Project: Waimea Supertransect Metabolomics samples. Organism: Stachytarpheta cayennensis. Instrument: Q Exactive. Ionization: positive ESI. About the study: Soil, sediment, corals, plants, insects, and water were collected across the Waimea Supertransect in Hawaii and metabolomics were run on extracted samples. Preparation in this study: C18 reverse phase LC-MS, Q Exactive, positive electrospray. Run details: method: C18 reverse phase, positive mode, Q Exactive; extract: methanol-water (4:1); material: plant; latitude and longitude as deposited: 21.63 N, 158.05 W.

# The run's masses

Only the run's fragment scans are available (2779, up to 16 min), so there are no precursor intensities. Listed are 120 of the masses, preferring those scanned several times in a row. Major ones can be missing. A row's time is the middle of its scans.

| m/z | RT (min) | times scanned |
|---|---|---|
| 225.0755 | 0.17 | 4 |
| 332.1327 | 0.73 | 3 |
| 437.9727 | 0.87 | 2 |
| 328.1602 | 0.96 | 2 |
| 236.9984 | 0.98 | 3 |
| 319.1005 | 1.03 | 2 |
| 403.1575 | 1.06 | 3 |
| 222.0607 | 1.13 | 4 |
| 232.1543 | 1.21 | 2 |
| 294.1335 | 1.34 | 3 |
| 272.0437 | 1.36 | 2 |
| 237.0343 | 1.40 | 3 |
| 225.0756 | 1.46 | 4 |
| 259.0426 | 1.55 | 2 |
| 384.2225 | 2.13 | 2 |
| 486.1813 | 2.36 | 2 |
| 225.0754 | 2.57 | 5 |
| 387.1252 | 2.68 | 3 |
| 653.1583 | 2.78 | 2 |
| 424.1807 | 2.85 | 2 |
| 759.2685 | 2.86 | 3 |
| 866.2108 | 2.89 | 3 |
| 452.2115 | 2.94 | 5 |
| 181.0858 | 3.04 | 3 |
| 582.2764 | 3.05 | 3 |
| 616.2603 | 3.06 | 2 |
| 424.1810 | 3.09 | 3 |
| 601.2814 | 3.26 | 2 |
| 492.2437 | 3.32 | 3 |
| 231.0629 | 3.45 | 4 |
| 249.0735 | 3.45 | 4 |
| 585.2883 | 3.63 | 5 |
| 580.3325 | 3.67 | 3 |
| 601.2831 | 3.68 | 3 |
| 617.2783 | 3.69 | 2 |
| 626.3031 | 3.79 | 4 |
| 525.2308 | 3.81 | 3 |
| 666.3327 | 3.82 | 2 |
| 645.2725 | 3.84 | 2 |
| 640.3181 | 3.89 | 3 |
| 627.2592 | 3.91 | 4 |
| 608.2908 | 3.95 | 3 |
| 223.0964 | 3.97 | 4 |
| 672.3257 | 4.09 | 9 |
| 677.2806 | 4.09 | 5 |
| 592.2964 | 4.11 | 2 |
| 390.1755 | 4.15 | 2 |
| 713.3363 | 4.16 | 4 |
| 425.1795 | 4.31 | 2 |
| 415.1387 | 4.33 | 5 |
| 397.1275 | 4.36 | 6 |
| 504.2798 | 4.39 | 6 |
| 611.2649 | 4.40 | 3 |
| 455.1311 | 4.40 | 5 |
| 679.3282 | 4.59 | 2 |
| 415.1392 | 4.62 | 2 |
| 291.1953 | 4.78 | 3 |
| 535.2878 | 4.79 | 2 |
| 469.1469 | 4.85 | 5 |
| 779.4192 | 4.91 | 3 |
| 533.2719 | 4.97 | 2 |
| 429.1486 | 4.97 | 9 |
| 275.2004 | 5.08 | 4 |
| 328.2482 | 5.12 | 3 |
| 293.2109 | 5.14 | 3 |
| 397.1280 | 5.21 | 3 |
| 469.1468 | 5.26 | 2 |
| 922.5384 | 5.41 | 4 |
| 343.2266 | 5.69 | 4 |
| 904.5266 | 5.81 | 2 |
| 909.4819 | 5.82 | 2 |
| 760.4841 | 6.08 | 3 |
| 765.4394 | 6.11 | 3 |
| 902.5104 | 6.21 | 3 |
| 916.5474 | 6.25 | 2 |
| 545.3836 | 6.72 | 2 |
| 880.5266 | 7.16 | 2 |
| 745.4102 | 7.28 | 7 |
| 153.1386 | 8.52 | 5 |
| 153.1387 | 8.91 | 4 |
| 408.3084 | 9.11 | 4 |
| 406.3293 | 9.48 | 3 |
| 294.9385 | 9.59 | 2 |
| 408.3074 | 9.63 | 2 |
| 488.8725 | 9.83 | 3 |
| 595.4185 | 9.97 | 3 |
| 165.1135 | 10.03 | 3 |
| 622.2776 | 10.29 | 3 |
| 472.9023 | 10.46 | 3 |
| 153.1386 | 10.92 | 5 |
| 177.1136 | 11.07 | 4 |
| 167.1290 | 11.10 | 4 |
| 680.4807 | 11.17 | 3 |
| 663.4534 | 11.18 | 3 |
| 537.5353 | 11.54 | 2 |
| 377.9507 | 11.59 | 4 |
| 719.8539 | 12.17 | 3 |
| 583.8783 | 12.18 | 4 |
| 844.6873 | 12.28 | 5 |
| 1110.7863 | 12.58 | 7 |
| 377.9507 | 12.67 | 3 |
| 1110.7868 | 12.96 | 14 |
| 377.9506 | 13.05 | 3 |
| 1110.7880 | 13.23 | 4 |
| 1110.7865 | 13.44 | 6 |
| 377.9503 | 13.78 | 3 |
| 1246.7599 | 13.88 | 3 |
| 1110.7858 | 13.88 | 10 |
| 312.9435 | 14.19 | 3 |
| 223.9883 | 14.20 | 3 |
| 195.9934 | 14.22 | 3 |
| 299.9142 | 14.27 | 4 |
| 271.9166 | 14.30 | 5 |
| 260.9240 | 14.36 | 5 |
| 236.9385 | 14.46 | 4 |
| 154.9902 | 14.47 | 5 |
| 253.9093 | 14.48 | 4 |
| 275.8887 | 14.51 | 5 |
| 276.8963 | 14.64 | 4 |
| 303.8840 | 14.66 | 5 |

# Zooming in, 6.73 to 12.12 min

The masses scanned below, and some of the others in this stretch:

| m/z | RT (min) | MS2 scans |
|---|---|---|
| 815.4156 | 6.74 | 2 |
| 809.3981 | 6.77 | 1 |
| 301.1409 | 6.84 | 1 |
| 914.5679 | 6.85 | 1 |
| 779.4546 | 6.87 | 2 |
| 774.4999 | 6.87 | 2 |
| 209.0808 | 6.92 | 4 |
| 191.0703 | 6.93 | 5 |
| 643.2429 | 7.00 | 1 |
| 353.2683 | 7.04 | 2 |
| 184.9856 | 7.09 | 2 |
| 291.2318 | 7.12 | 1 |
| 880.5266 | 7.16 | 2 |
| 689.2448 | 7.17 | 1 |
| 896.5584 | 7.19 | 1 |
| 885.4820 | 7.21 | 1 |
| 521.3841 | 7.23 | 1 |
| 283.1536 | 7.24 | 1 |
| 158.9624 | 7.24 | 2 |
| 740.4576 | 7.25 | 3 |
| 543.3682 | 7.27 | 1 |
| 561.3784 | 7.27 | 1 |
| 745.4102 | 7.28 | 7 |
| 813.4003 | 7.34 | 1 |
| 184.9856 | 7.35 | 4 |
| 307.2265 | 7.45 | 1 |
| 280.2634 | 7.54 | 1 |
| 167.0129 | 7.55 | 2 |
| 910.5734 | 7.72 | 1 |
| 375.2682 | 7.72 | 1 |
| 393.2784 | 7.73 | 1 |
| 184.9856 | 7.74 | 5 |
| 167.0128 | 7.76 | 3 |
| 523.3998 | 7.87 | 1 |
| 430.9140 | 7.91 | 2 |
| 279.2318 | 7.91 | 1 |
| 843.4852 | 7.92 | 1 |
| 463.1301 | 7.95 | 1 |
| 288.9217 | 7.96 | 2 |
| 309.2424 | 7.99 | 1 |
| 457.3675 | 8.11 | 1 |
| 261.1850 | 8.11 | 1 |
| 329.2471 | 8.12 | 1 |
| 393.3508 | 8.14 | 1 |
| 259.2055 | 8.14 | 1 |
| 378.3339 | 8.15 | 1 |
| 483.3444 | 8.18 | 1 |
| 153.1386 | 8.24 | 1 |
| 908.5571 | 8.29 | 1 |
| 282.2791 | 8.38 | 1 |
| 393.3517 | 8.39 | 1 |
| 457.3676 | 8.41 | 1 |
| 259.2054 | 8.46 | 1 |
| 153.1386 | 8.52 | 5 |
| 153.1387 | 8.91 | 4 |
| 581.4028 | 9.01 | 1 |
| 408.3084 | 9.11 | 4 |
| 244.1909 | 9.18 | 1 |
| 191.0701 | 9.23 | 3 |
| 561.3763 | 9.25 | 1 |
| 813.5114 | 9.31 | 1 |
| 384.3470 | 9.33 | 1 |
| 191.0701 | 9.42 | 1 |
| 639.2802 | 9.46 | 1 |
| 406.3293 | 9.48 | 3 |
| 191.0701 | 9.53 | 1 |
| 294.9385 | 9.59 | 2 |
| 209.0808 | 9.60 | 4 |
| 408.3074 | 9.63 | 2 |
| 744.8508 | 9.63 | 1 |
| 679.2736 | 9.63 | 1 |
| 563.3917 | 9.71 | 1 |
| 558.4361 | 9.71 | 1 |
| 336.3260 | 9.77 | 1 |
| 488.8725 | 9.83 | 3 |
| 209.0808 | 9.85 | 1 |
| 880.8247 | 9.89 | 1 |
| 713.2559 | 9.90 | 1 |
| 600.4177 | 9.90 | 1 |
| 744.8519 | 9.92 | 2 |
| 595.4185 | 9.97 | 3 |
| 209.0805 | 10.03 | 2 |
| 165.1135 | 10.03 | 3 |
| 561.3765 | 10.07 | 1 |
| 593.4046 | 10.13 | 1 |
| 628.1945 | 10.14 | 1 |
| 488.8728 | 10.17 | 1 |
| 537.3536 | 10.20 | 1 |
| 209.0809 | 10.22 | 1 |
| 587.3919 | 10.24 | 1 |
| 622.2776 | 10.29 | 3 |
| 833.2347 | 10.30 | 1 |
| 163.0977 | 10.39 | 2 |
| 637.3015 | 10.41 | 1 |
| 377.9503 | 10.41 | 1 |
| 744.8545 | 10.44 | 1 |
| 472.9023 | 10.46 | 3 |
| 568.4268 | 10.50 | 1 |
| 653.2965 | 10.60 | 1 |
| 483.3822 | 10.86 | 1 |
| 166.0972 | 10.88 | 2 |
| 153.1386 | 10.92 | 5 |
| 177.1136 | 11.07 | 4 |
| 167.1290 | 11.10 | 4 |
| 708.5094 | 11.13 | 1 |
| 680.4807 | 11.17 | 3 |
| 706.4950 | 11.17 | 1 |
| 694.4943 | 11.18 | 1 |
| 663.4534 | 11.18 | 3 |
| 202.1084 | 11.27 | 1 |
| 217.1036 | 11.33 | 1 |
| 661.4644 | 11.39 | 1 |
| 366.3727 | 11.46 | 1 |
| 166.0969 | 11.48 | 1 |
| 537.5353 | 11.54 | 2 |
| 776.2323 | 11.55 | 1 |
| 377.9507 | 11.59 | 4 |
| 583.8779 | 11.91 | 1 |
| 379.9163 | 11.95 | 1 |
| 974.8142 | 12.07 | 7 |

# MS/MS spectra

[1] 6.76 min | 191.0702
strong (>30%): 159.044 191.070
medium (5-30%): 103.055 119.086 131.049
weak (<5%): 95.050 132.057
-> Level 3: related to the [M+H-H2O]+ ion of Sinapyl alcohol, COc1cc(C=CCO)cc(OC)c1O, with -H2 (-2.0157 Da). Ion formula C11H11O3+. The link is tentative.
Peak assignments: 95.050 C6H7O+ (C5H4O2 lost); 103.055 C8H7+ (C3H4O3 lost); 119.086 C9H11+ (C2O3 lost); 131.049 C9H7O+ (C2H4O2 lost); 159.044 C10H7O2+ (CH4O lost); 191.070 C11H11O3+ precursor

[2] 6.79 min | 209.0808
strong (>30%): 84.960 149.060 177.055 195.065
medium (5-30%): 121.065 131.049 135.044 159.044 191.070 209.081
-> The ion is C11H13O4+. Estimated probability 1.00.
Peak assignments: 121.065 C8H9O+ (C3H4O3 lost); 131.049 C9H7O+ (C2H6O3 lost); 135.044 C8H7O2+ (C3H6O2 lost); 149.060 C9H9O2+ (C2H4O2 lost); 159.044 C10H7O2+; 177.055 C10H9O3+ (CH4O lost); 191.070 C11H11O3+ (H2O lost); 195.065 C10H11O4+ (CH2 lost); 209.081 C11H13O4+ precursor

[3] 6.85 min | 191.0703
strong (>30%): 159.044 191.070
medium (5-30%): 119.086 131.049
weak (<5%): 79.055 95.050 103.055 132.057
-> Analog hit: Sinapyl alcohol | COc1cc(C=CCO)cc(OC)c1O | [M+H-H2O]+ | delta -2.0157 | -H2. That gives C11H11O3+. Treat the relationship as a lead only.
Peak assignments: 79.055 C6H7+ (C5H4O3 lost); 95.050 C6H7O+ (C5H4O2 lost); 103.055 C8H7+ (C3H4O3 lost); 119.086 C9H11+ (C2O3 lost); 131.049 C9H7O+ (C2H4O2 lost); 159.044 C10H7O2+ (CH4O lost); 191.070 C11H11O3+ precursor

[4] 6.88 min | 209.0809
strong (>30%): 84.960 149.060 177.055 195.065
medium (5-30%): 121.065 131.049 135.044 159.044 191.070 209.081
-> The ion is C11H13O4+. Estimated probability 1.00.
Peak assignments: 121.065 C8H9O+ (C3H4O3 lost); 131.049 C9H7O+ (C2H6O3 lost); 135.044 C8H7O2+ (C3H6O2 lost); 149.060 C9H9O2+ (C2H4O2 lost); 159.044 C10H7O2+; 177.055 C10H9O3+ (CH4O lost); 191.070 C11H11O3+ (H2O lost); 195.065 C10H11O4+ (CH2 lost); 209.081 C11H13O4+ precursor

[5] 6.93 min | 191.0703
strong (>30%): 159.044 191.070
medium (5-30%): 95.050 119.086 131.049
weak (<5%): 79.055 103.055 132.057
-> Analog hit: Sinapyl alcohol | COc1cc(C=CCO)cc(OC)c1O | [M+H-H2O]+ | delta -2.0157 | -H2. That gives C11H11O3+. Treat the relationship as a lead only.
Peak assignments: 79.055 C6H7+ (C5H4O3 lost); 95.050 C6H7O+ (C5H4O2 lost); 103.055 C8H7+ (C3H4O3 lost); 119.086 C9H11+ (C2O3 lost); 131.049 C9H7O+ (C2H4O2 lost); 159.044 C10H7O2+ (CH4O lost); 191.070 C11H11O3+ precursor

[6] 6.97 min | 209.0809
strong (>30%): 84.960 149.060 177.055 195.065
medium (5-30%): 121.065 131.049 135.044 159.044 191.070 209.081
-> The ion is C11H13O4+. Estimated probability 1.00.
Peak assignments: 121.065 C8H9O+ (C3H4O3 lost); 131.049 C9H7O+ (C2H6O3 lost); 135.044 C8H7O2+ (C3H6O2 lost); 149.060 C9H9O2+ (C2H4O2 lost); 159.044 C10H7O2+; 177.055 C10H9O3+ (CH4O lost); 191.070 C11H11O3+ (H2O lost); 195.065 C10H11O4+ (CH2 lost); 209.081 C11H13O4+ precursor

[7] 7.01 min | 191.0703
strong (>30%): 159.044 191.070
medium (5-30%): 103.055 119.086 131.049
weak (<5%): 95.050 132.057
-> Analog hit: Sinapyl alcohol | COc1cc(C=CCO)cc(OC)c1O | [M+H-H2O]+ | delta -2.0157 | -H2. That gives C11H11O3+. The scaffold is a hypothesis.
Peak assignments: 95.050 C6H7O+ (C5H4O2 lost); 103.055 C8H7+ (C3H4O3 lost); 119.086 C9H11+ (C2O3 lost); 131.049 C9H7O+ (C2H4O2 lost); 159.044 C10H7O2+ (CH4O lost); 191.070 C11H11O3+ precursor

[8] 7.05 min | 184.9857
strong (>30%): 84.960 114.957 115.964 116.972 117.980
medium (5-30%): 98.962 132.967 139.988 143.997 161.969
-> Reads as inorganic or metal-containing ion. Estimated probability 0.80.

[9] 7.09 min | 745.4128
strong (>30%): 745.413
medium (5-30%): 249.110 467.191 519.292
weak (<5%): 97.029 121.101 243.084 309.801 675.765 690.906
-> Tentative composition C39H62NaO12+.

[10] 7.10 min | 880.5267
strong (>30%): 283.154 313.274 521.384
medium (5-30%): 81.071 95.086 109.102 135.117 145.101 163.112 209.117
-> C43H78NO17+; most likely C43H74O17 as [M+NH4]+. No structure assigned. Estimated probability 0.77.
Peak assignments: 81.071 C6H9+; 95.086 C7H11+; 109.102 C8H13+; 135.117 C10H15+; 145.101 C11H13+; 163.112 C11H15O+; 209.117 C12H17O3+; 283.154 C15H23O5+; 313.274 C19H37O3+; 521.384 C31H53O6+

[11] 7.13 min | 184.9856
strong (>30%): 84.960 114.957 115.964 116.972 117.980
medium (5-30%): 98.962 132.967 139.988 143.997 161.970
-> Reads as inorganic or metal-containing ion. Estimated probability 0.80.

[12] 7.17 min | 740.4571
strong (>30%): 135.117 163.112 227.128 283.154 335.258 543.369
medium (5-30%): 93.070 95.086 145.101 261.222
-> Tentative composition C39H66NO12+. Estimated probability 0.64.
Peak assignments: 93.070 C7H9+; 95.086 C7H11+; 135.117 C10H15+; 145.101 C11H13+; 163.112 C11H15O+; 227.128 C12H19O4+; 261.222 C18H29O+; 283.154 C15H23O5+; 335.258 C21H35O3+; 543.369 C33H51O6+ (C6H15NO6 lost)

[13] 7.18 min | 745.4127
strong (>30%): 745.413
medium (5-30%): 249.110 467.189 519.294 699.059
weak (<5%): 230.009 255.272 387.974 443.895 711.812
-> Tentative composition C39H62NaO12+. Estimated probability 0.79.
Peak assignments: 249.110 C12H18NaO4+; 467.189 C21H32NaO10+; 519.294 C27H44NaO8+; 745.413 C39H62NaO12+ precursor
Chance of each structure for C39H62O12 [M+Na]+: CC1CCC2(OC1)OC1CC3C4CC=C5CC(OC6OC(CO)C(O)C(OC7OC(C)C(O)C(O)C7O)C6O)CCC5(C)C4CCC3(C)C1C2C: 0.09; CC1CCC2(OC1)OC1CC3C4CC=C5CC(OC6OC(COC7OC(C)C(O)C(O)C7O)C(O)C(O)C6O)CCC5(C)C4CCC3(C)C1C2C: 0.09; Borassoside D, CC1CCC2(OC1)OC1CC3C4CC=C5CC(OC6OC(CO)C(OC7OC(C)C(O)C(O)C7O)C(O)C6O)CCC5(C)C4CCC3(C)C1C2C: 0.08; other: 0.74

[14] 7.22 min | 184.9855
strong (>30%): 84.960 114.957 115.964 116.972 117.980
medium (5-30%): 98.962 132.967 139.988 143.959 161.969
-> Reads as inorganic or metal-containing ion. Estimated probability 0.80.

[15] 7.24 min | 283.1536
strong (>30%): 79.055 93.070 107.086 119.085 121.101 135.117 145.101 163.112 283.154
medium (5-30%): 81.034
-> C15H23O5+; most likely C15H22O5 as [M+H]+. No structure assigned. Estimated probability 0.78.
Peak assignments: 79.055 C6H7+; 81.034 C5H5O+; 93.070 C7H9+ (C8H14O5 lost); 107.086 C8H11+ (C7H12O5 lost); 119.085 C9H11+ (C6H12O5 lost); 121.101 C9H13+ (C6H10O5 lost); 135.117 C10H15+ (C5H8O5 lost); 145.101 C11H13+ (C4H10O5 lost); 163.112 C11H15O+ (C4H8O4 lost); 283.154 C15H23O5+ precursor

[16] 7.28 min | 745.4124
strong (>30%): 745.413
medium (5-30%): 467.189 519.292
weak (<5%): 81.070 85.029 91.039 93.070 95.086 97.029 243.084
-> Tentative composition C39H62NaO12+. This scan alone may not settle the call. Estimated probability 0.76.
Peak assignments: 81.070 C6H9+; 85.029 C4H5O2+; 91.039 C3H7O3+; 93.070 C7H9+; 95.086 C7H11+; 97.029 C5H5O2+; 243.084 C9H16NaO6+; 467.189 C21H32NaO10+; 519.292 C27H44NaO8+; 745.413 C39H62NaO12+ precursor
Chance of each structure for C39H62O12 [M+Na]+: CC1CCC2(OC1)OC1CC3C4CC=C5CC(OC6OC(CO)C(O)C(OC7OC(C)C(O)C(O)C7O)C6O)CCC5(C)C4CCC3(C)C1C2C: 0.06; CC1CCC2(OC1)OC1CC3C4CC=C5CC(OC6OC(COC7OC(C)C(O)C(O)C7O)C(O)C(O)C6O)CCC5(C)C4CCC3(C)C1C2C: 0.06; Borassoside D, CC1CCC2(OC1)OC1CC3C4CC=C5CC(OC6OC(CO)C(OC7OC(C)C(O)C(O)C7O)C(O)C6O)CCC5(C)C4CCC3(C)C1C2C: 0.06; other: 0.82

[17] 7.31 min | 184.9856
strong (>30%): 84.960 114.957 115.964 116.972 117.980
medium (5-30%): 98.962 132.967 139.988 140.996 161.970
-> Reads as inorganic or metal-containing ion. Estimated probability 0.80.

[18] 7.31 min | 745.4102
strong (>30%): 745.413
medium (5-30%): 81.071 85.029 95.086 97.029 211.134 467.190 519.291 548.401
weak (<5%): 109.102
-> Tentative composition C39H62NaO12+. This scan alone may not settle the call. Estimated probability 0.55.
Peak assignments: 81.071 C6H9+; 85.029 C4H5O2+; 95.086 C7H11+; 97.029 C5H5O2+; 109.102 C8H13+; 211.134 C12H19O3+; 467.190 C21H32NaO10+; 745.413 C39H62NaO12+ precursor
Chance of each structure for C39H62O12 [M+Na]+: CC1CCC2(OC1)OC1CC3C4CC=C5CC(OC6OC(CO)C(O)C(OC7OC(C)C(O)C(O)C7O)C6O)CCC5(C)C4CCC3(C)C1C2C: 0.05; CC1CCC2(OC1)OC1CC3C4CC=C5CC(OC6OC(COC7OC(C)C(O)C(O)C7O)C(O)C(O)C6O)CCC5(C)C4CCC3(C)C1C2C: 0.05; Borassoside D, CC1CCC2(OC1)OC1CC3C4CC=C5CC(OC6OC(CO)C(OC7OC(C)C(O)C(O)C7O)C(O)C6O)CCC5(C)C4CCC3(C)C1C2C: 0.04; other: 0.86

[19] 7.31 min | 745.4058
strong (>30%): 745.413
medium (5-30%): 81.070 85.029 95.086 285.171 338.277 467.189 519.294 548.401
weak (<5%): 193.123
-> Low-mass fragments fit 95.086 C7H11+, 85.029 C4H5O2+, 81.070 C6H9+.

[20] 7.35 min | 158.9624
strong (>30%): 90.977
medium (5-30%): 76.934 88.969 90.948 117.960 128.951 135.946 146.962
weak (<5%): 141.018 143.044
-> Reads as salt cluster ion. Estimated probability 0.80.

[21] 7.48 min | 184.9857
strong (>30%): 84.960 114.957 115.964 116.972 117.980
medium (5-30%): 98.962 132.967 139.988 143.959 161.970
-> Reads as inorganic or metal-containing ion. Estimated probability 0.80.

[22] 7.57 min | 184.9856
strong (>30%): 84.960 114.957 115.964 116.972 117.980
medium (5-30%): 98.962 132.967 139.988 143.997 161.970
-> Reads as inorganic or metal-containing ion. Estimated probability 0.80.

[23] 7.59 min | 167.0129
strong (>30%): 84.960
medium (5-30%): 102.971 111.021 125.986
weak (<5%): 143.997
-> Reads as inorganic or metal-containing ion. Estimated probability 0.80.

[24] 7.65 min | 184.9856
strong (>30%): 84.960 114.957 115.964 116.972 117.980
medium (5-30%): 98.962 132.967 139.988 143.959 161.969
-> Reads as inorganic or metal-containing ion. Estimated probability 0.80.

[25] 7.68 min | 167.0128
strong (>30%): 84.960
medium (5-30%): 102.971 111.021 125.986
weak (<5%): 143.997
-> Reads as inorganic or metal-containing ion. Estimated probability 0.80.

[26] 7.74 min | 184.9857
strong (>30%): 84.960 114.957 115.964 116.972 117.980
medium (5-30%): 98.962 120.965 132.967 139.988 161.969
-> Reads as inorganic or metal-containing ion. Estimated probability 0.80.

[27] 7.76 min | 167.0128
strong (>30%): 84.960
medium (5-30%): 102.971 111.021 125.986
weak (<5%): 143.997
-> Reads as inorganic or metal-containing ion. Estimated probability 0.80.

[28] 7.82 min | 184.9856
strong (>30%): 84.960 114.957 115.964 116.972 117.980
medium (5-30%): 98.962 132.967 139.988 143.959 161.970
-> Reads as inorganic or metal-containing ion. Estimated probability 0.80.

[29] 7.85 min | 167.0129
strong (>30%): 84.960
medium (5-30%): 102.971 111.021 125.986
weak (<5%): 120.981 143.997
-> Reads as inorganic or metal-containing ion. Estimated probability 0.80.

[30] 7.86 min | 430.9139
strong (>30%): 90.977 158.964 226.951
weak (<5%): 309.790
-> Reads as salt cluster ion. Estimated probability 0.84.

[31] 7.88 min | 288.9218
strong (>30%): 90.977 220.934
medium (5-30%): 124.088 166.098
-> Reads as inorganic or metal-containing ion. Estimated probability 0.80.

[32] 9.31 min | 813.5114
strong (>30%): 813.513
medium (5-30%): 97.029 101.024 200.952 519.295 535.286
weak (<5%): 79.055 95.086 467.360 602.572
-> Tentative composition C45H74NaO11+. Estimated probability 0.51.
Peak assignments: 79.055 C6H7+; 95.086 C7H11+; 97.029 C5H5O2+; 101.024 C4H5O3+; 813.513 C45H74NaO11+ precursor
Chance of each structure for C45H74O11 [M+Na]+: CCCCCCCCCCCCC=CCCC(OC(C)=O)C1CCC(C(CCC(CCCCCC(CC2=CC(C)OC2=O)OC(C)=O)OC(C)=O)OC(C)=O)O1: 0.20; CCCCC=CCCCCCCCC(OC(C)=O)C1CCC(CCCC(OC(C)=O)C(CCCCCCCC(CC2=CC(C)OC2=O)OC(C)=O)OC(C)=O)O1: 0.04; CCCCCCCCCCCCC=CCCC(OC(C)=O)C(CCC(OC(C)=O)C1CCC(CCCCCC(CC2=CC(C)OC2=O)OC(C)=O)O1)OC(C)=O: 0.04; other: 0.72

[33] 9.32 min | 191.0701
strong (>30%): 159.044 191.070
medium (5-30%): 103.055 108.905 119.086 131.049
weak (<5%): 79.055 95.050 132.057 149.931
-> The ion is C11H11O3+. Estimated probability 1.00.
Peak assignments: 95.050 C6H7O+ (C5H4O2 lost); 103.055 C8H7+ (C3H4O3 lost); 119.086 C9H11+ (C2O3 lost); 131.049 C9H7O+ (C2H4O2 lost); 159.044 C10H7O2+ (CH4O lost); 191.070 C11H11O3+ precursor

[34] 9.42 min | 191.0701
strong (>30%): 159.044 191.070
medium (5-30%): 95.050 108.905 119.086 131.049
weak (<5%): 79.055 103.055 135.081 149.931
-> The ion is C11H11O3+. Estimated probability 1.00.
Peak assignments: 95.050 C6H7O+ (C5H4O2 lost); 103.055 C8H7+ (C3H4O3 lost); 119.086 C9H11+ (C2O3 lost); 131.049 C9H7O+ (C2H4O2 lost); 135.081 C9H11O+ (C2O2 lost); 159.044 C10H7O2+ (CH4O lost); 191.070 C11H11O3+ precursor

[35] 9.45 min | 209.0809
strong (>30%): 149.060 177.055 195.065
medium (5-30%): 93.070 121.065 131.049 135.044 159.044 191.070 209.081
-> The ion is C11H13O4+. Estimated probability 1.00.
Peak assignments: 93.070 C7H9+ (C4H4O4 lost); 121.065 C8H9O+ (C3H4O3 lost); 131.049 C9H7O+ (C2H6O3 lost); 135.044 C8H7O2+ (C3H6O2 lost); 149.060 C9H9O2+ (C2H4O2 lost); 159.044 C10H7O2+; 177.055 C10H9O3+ (CH4O lost); 191.070 C11H11O3+ (H2O lost); 195.065 C10H11O4+ (CH2 lost); 209.081 C11H13O4+ precursor

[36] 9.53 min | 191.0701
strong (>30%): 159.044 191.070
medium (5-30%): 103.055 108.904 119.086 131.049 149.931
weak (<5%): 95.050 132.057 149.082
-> The ion is C11H11O3+. Estimated probability 1.00.
Peak assignments: 95.050 C6H7O+ (C5H4O2 lost); 103.055 C8H7+ (C3H4O3 lost); 119.086 C9H11+ (C2O3 lost); 131.049 C9H7O+ (C2H4O2 lost); 159.044 C10H7O2+ (CH4O lost); 191.070 C11H11O3+ precursor

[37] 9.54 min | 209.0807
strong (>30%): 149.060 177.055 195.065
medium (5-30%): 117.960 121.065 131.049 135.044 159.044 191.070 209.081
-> The ion is C11H13O4+. Estimated probability 1.00.
Peak assignments: 121.065 C8H9O+ (C3H4O3 lost); 131.049 C9H7O+ (C2H6O3 lost); 135.044 C8H7O2+ (C3H6O2 lost); 149.060 C9H9O2+ (C2H4O2 lost); 159.044 C10H7O2+; 177.055 C10H9O3+ (CH4O lost); 191.070 C11H11O3+ (H2O lost); 195.065 C10H11O4+ (CH2 lost); 209.081 C11H13O4+ precursor

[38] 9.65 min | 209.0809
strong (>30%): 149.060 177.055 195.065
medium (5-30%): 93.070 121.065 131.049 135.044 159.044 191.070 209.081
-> The ion is C11H13O4+. Estimated probability 1.00.
Peak assignments: 93.070 C7H9+ (C4H4O4 lost); 121.065 C8H9O+ (C3H4O3 lost); 131.049 C9H7O+ (C2H6O3 lost); 135.044 C8H7O2+ (C3H6O2 lost); 149.060 C9H9O2+ (C2H4O2 lost); 159.044 C10H7O2+; 177.055 C10H9O3+ (CH4O lost); 191.070 C11H11O3+ (H2O lost); 195.065 C10H11O4+ (CH2 lost); 209.081 C11H13O4+ precursor

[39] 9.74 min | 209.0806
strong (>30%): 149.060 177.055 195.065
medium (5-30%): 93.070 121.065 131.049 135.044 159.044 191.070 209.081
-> The ion is C11H13O4+. Estimated probability 1.00.
Peak assignments: 93.070 C7H9+ (C4H4O4 lost); 121.065 C8H9O+ (C3H4O3 lost); 131.049 C9H7O+ (C2H6O3 lost); 135.044 C8H7O2+ (C3H6O2 lost); 149.060 C9H9O2+ (C2H4O2 lost); 159.044 C10H7O2+; 177.055 C10H9O3+ (CH4O lost); 191.070 C11H11O3+ (H2O lost); 195.065 C10H11O4+ (CH2 lost); 209.081 C11H13O4+ precursor

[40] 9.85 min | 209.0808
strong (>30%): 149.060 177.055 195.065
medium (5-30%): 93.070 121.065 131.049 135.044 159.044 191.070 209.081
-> The ion is C11H13O4+. Estimated probability 1.00.
Peak assignments: 93.070 C7H9+ (C4H4O4 lost); 121.065 C8H9O+ (C3H4O3 lost); 131.049 C9H7O+ (C2H6O3 lost); 135.044 C8H7O2+ (C3H6O2 lost); 149.060 C9H9O2+ (C2H4O2 lost); 159.044 C10H7O2+; 177.055 C10H9O3+ (CH4O lost); 191.070 C11H11O3+ (H2O lost); 195.065 C10H11O4+ (CH2 lost); 209.081 C11H13O4+ precursor

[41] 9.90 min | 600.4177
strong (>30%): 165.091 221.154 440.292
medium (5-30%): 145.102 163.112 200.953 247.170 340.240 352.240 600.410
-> Low-mass fragments fit 163.112 C11H15O+, 145.102 C11H13+.

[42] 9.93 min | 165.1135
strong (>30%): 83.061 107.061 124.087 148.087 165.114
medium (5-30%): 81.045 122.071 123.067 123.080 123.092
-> The ion is C8H13N4+. Estimated probability 1.00.
Peak assignments: 81.045 C4H5N2+ (C4H8N2 lost); 83.061 C4H7N2+ (C4H6N2 lost); 107.061 C6H7N2+ (C2H6N2 lost); 122.071 C6H8N3+ (C2H5N lost); 123.067 C5H7N4+ (C3H6 lost); 123.092 C7H11N2+ (CH2N2 lost); 124.087 C6H10N3+ (C2H3N lost); 148.087 C8H10N3+ (NH3 lost); 165.114 C8H13N4+ precursor

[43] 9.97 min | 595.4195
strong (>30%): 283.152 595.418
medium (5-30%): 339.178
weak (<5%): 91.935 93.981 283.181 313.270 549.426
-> C32H60NaO8+; most likely C32H60O8 as [M+Na]+. No structure assigned. Estimated probability 0.97.
Peak assignments: 283.152 C13H24NaO5+; 339.178 C16H28NaO6+; 595.418 C32H60NaO8+ precursor

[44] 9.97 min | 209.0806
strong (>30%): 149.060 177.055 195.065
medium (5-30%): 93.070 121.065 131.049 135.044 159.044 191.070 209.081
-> The ion is C11H13O4+. Estimated probability 1.00.
Peak assignments: 93.070 C7H9+ (C4H4O4 lost); 121.065 C8H9O+ (C3H4O3 lost); 131.049 C9H7O+ (C2H6O3 lost); 135.044 C8H7O2+ (C3H6O2 lost); 149.060 C9H9O2+ (C2H4O2 lost); 159.044 C10H7O2+; 177.055 C10H9O3+ (CH4O lost); 191.070 C11H11O3+ (H2O lost); 195.065 C10H11O4+ (CH2 lost); 209.081 C11H13O4+ precursor

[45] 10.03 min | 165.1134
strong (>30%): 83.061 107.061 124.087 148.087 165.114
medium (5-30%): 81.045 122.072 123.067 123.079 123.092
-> The ion is C8H13N4+. Estimated probability 1.00.
Peak assignments: 81.045 C4H5N2+ (C4H8N2 lost); 83.061 C4H7N2+ (C4H6N2 lost); 107.061 C6H7N2+ (C2H6N2 lost); 122.072 C6H8N3+ (C2H5N lost); 123.067 C5H7N4+ (C3H6 lost); 123.092 C7H11N2+ (CH2N2 lost); 124.087 C6H10N3+ (C2H3N lost); 148.087 C8H10N3+ (NH3 lost); 165.114 C8H13N4+ precursor

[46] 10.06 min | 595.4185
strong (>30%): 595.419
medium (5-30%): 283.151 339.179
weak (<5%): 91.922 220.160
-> C32H60NaO8+; most likely C32H60O8 as [M+Na]+. No structure assigned. Estimated probability 0.96.
Peak assignments: 283.151 C13H24NaO5+; 339.179 C16H28NaO6+; 595.419 C32H60NaO8+ precursor

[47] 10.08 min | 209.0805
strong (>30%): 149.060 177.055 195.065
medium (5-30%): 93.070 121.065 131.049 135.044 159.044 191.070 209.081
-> The ion is C11H13O4+. Estimated probability 1.00.
Peak assignments: 93.070 C7H9+ (C4H4O4 lost); 121.065 C8H9O+ (C3H4O3 lost); 131.049 C9H7O+ (C2H6O3 lost); 135.044 C8H7O2+ (C3H6O2 lost); 149.060 C9H9O2+ (C2H4O2 lost); 159.044 C10H7O2+; 177.055 C10H9O3+ (CH4O lost); 191.070 C11H11O3+ (H2O lost); 195.065 C10H11O4+ (CH2 lost); 209.081 C11H13O4+ precursor

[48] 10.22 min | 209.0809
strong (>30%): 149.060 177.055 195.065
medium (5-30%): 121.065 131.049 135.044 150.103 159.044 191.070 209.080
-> The ion is C11H13O4+. Estimated probability 1.00.
Peak assignments: 121.065 C8H9O+ (C3H4O3 lost); 131.049 C9H7O+ (C2H6O3 lost); 135.044 C8H7O2+ (C3H6O2 lost); 149.060 C9H9O2+ (C2H4O2 lost); 159.044 C10H7O2+; 177.055 C10H9O3+ (CH4O lost); 191.070 C11H11O3+ (H2O lost); 195.065 C10H11O4+ (CH2 lost); 209.080 C11H13O4+ precursor

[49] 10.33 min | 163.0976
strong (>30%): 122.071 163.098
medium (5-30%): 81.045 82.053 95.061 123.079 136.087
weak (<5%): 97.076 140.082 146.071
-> The ion is C8H11N4+. Estimated probability 1.00.
Peak assignments: 81.045 C4H5N2+ (C4H6N2 lost); 95.061 C5H7N2+ (C3H4N2 lost); 97.076 C5H9N2+ (C3H2N2 lost); 122.071 C6H8N3+ (C2H3N lost); 123.079 C6H9N3+•; 136.087 C7H10N3+ (HCN lost); 146.071 C8H8N3+ (NH3 lost); 163.098 C8H11N4+ precursor

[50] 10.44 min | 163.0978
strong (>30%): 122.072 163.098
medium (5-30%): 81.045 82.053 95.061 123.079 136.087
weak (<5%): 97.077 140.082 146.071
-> The ion is C8H11N4+. Estimated probability 1.00.
Peak assignments: 81.045 C4H5N2+ (C4H6N2 lost); 95.061 C5H7N2+ (C3H4N2 lost); 97.077 C5H9N2+ (C3H2N2 lost); 122.072 C6H8N3+ (C2H3N lost); 123.079 C6H9N3+•; 136.087 C7H10N3+ (HCN lost); 146.071 C8H8N3+ (NH3 lost); 163.098 C8H11N4+ precursor

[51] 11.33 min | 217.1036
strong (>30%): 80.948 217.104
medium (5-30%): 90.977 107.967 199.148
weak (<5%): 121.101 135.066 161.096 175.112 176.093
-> Not annotated.

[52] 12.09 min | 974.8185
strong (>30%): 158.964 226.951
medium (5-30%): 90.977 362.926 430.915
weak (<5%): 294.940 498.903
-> Reads as salt cluster ion. Estimated probability 0.88.

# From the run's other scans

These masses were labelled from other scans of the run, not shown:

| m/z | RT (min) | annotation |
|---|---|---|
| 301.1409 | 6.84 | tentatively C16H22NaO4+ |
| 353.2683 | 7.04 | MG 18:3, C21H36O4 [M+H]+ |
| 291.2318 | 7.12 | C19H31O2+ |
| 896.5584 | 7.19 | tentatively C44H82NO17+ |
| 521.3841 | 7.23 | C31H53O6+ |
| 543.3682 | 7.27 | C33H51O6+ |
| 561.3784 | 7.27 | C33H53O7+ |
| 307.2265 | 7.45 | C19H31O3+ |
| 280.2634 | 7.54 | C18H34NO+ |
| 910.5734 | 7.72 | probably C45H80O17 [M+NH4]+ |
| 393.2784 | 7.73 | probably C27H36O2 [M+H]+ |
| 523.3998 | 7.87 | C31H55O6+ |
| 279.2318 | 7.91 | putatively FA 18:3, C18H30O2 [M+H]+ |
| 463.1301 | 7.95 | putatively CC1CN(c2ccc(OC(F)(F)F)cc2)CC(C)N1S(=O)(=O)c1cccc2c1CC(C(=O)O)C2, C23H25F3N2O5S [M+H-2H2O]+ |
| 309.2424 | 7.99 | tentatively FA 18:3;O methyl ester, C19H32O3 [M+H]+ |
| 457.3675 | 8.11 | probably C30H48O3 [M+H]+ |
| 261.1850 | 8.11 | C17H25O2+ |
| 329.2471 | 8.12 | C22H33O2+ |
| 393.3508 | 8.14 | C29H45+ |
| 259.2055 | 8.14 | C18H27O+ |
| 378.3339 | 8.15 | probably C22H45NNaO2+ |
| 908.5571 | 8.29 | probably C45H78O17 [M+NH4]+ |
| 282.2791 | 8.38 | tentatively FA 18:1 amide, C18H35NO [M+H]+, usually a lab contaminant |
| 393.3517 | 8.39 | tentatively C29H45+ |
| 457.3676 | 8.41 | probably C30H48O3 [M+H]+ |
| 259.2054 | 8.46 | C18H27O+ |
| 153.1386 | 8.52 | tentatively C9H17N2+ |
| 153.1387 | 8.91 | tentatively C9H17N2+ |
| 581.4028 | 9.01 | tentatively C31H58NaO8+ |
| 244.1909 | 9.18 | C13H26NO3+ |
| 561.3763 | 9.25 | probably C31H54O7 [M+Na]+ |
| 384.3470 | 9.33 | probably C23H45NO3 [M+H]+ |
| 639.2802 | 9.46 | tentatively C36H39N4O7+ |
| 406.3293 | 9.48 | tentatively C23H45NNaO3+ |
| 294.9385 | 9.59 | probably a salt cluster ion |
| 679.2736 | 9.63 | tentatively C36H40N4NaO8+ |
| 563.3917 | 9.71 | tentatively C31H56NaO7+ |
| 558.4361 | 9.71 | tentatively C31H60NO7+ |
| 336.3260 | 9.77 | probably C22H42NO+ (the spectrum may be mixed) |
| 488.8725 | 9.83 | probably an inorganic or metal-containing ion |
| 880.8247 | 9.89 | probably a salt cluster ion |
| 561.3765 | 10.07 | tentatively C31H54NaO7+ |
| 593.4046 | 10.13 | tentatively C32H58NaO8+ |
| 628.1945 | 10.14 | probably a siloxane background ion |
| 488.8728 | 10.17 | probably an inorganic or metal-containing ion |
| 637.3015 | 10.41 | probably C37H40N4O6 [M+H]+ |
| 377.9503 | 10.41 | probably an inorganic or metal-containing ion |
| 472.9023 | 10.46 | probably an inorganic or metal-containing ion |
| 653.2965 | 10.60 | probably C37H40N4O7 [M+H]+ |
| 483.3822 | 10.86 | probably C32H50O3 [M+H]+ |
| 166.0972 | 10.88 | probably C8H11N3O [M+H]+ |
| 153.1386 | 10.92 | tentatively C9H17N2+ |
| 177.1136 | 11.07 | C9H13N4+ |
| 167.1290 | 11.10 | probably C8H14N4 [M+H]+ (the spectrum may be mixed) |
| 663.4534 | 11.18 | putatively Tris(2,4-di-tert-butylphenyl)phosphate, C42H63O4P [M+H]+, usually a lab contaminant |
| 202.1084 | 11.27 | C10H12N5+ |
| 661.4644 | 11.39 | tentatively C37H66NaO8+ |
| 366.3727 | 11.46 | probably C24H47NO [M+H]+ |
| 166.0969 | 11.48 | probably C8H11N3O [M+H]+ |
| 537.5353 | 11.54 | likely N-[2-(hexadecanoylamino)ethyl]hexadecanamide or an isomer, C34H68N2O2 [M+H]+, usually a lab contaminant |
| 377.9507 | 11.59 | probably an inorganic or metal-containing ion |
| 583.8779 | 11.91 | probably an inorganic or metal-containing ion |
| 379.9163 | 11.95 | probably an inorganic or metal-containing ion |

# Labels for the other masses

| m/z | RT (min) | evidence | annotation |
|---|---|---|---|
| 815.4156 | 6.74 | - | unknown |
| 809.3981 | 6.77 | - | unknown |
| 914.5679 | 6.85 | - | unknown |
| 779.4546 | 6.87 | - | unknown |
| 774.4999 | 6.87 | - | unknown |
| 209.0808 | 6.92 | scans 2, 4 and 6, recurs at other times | C11H13O4+ (perhaps background, or a peak's tail) |
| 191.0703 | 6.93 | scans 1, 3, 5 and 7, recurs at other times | C11H11O3+ (perhaps background, or a peak's tail) |
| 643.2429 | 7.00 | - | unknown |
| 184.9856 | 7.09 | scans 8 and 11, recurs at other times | probably an inorganic or metal-containing ion (perhaps background, or a peak's tail) |
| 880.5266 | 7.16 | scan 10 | probably C43H74O17 [M+NH4]+ |
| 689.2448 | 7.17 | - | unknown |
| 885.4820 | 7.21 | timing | probably [M+Na]+ of the molecule that gives 880.5266 (C43H74O17) |
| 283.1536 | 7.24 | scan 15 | probably C15H22O5 [M+H]+ |
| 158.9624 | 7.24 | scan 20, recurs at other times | probably a salt cluster ion (perhaps background, or a peak's tail) |
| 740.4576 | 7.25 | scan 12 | tentatively C39H66NO12+ |
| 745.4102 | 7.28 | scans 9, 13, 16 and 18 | tentatively C39H62NaO12+ |
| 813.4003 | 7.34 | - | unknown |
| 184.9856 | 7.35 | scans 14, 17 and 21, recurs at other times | probably an inorganic or metal-containing ion (perhaps background, or a peak's tail) |
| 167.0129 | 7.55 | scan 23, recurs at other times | probably an inorganic or metal-containing ion (perhaps background, or a peak's tail) |
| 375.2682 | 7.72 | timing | probably [M+H-H2O]+ of the molecule that gives 393.2784 (C27H36O2) |
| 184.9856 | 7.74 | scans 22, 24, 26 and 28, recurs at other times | probably an inorganic or metal-containing ion (perhaps background, or a peak's tail) |
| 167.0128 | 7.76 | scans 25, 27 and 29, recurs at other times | probably an inorganic or metal-containing ion (perhaps background, or a peak's tail) |
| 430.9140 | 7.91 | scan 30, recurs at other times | probably a salt cluster ion (perhaps background, or a peak's tail) |
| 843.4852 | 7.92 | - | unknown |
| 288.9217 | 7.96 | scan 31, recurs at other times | probably an inorganic or metal-containing ion (perhaps background, or a peak's tail) |
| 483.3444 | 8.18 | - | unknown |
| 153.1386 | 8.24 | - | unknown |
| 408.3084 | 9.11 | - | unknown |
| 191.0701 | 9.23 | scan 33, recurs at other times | C11H11O3+ (perhaps background, or a peak's tail) |
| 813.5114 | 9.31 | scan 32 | tentatively C45H74NaO11+ |
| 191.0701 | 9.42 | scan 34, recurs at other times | C11H11O3+ (perhaps background, or a peak's tail) |
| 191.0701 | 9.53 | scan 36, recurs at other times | C11H11O3+ (perhaps background, or a peak's tail) |
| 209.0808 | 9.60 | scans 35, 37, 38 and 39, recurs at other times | C11H13O4+ (perhaps background, or a peak's tail) |
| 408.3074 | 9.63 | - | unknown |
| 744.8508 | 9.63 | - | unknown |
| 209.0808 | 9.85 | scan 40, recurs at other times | C11H13O4+ (perhaps background, or a peak's tail) |
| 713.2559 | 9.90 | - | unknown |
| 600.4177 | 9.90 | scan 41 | unknown |
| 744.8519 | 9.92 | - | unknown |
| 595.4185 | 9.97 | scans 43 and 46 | probably C32H60O8 [M+Na]+ |
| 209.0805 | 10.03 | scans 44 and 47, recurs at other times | C11H13O4+ (perhaps background, or a peak's tail) |
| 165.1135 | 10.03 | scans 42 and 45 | C8H13N4+ |
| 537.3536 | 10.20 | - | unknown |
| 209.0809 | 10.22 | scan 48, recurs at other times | C11H13O4+ (perhaps background, or a peak's tail) |
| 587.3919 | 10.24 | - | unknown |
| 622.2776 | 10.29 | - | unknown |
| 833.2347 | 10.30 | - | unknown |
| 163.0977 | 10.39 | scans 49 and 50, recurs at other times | C8H11N4+ (perhaps background, or a peak's tail) |
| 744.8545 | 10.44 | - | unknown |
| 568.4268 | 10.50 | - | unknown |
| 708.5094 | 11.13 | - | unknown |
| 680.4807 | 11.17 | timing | probably [M+NH4]+ of the molecule that gives 663.4534 (putatively Tris(2,4-di-tert-butylphenyl)phosphate), usually a lab contaminant |
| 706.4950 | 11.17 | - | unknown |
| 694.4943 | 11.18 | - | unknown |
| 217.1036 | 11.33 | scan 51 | unknown |
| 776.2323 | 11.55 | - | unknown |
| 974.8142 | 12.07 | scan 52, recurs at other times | probably a salt cluster ion (perhaps background, or a peak's tail) |

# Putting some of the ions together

- At 7.16 min, 2 masses probably come from one molecule, C43H74O17: 880.5266 [M+NH4]+ and 885.4820 [M+Na]+.
- At 7.73 min, 2 masses probably come from one molecule, C27H36O2: 393.2784 [M+H]+ and 375.2682 [M+H-H2O]+.
- At 11.18 min, 2 masses probably come from one molecule, putatively Tris(2,4-di-tert-butylphenyl)phosphate (C42H63O4P), usually a lab contaminant: 663.4534 [M+H]+ and 680.4807 [M+NH4]+.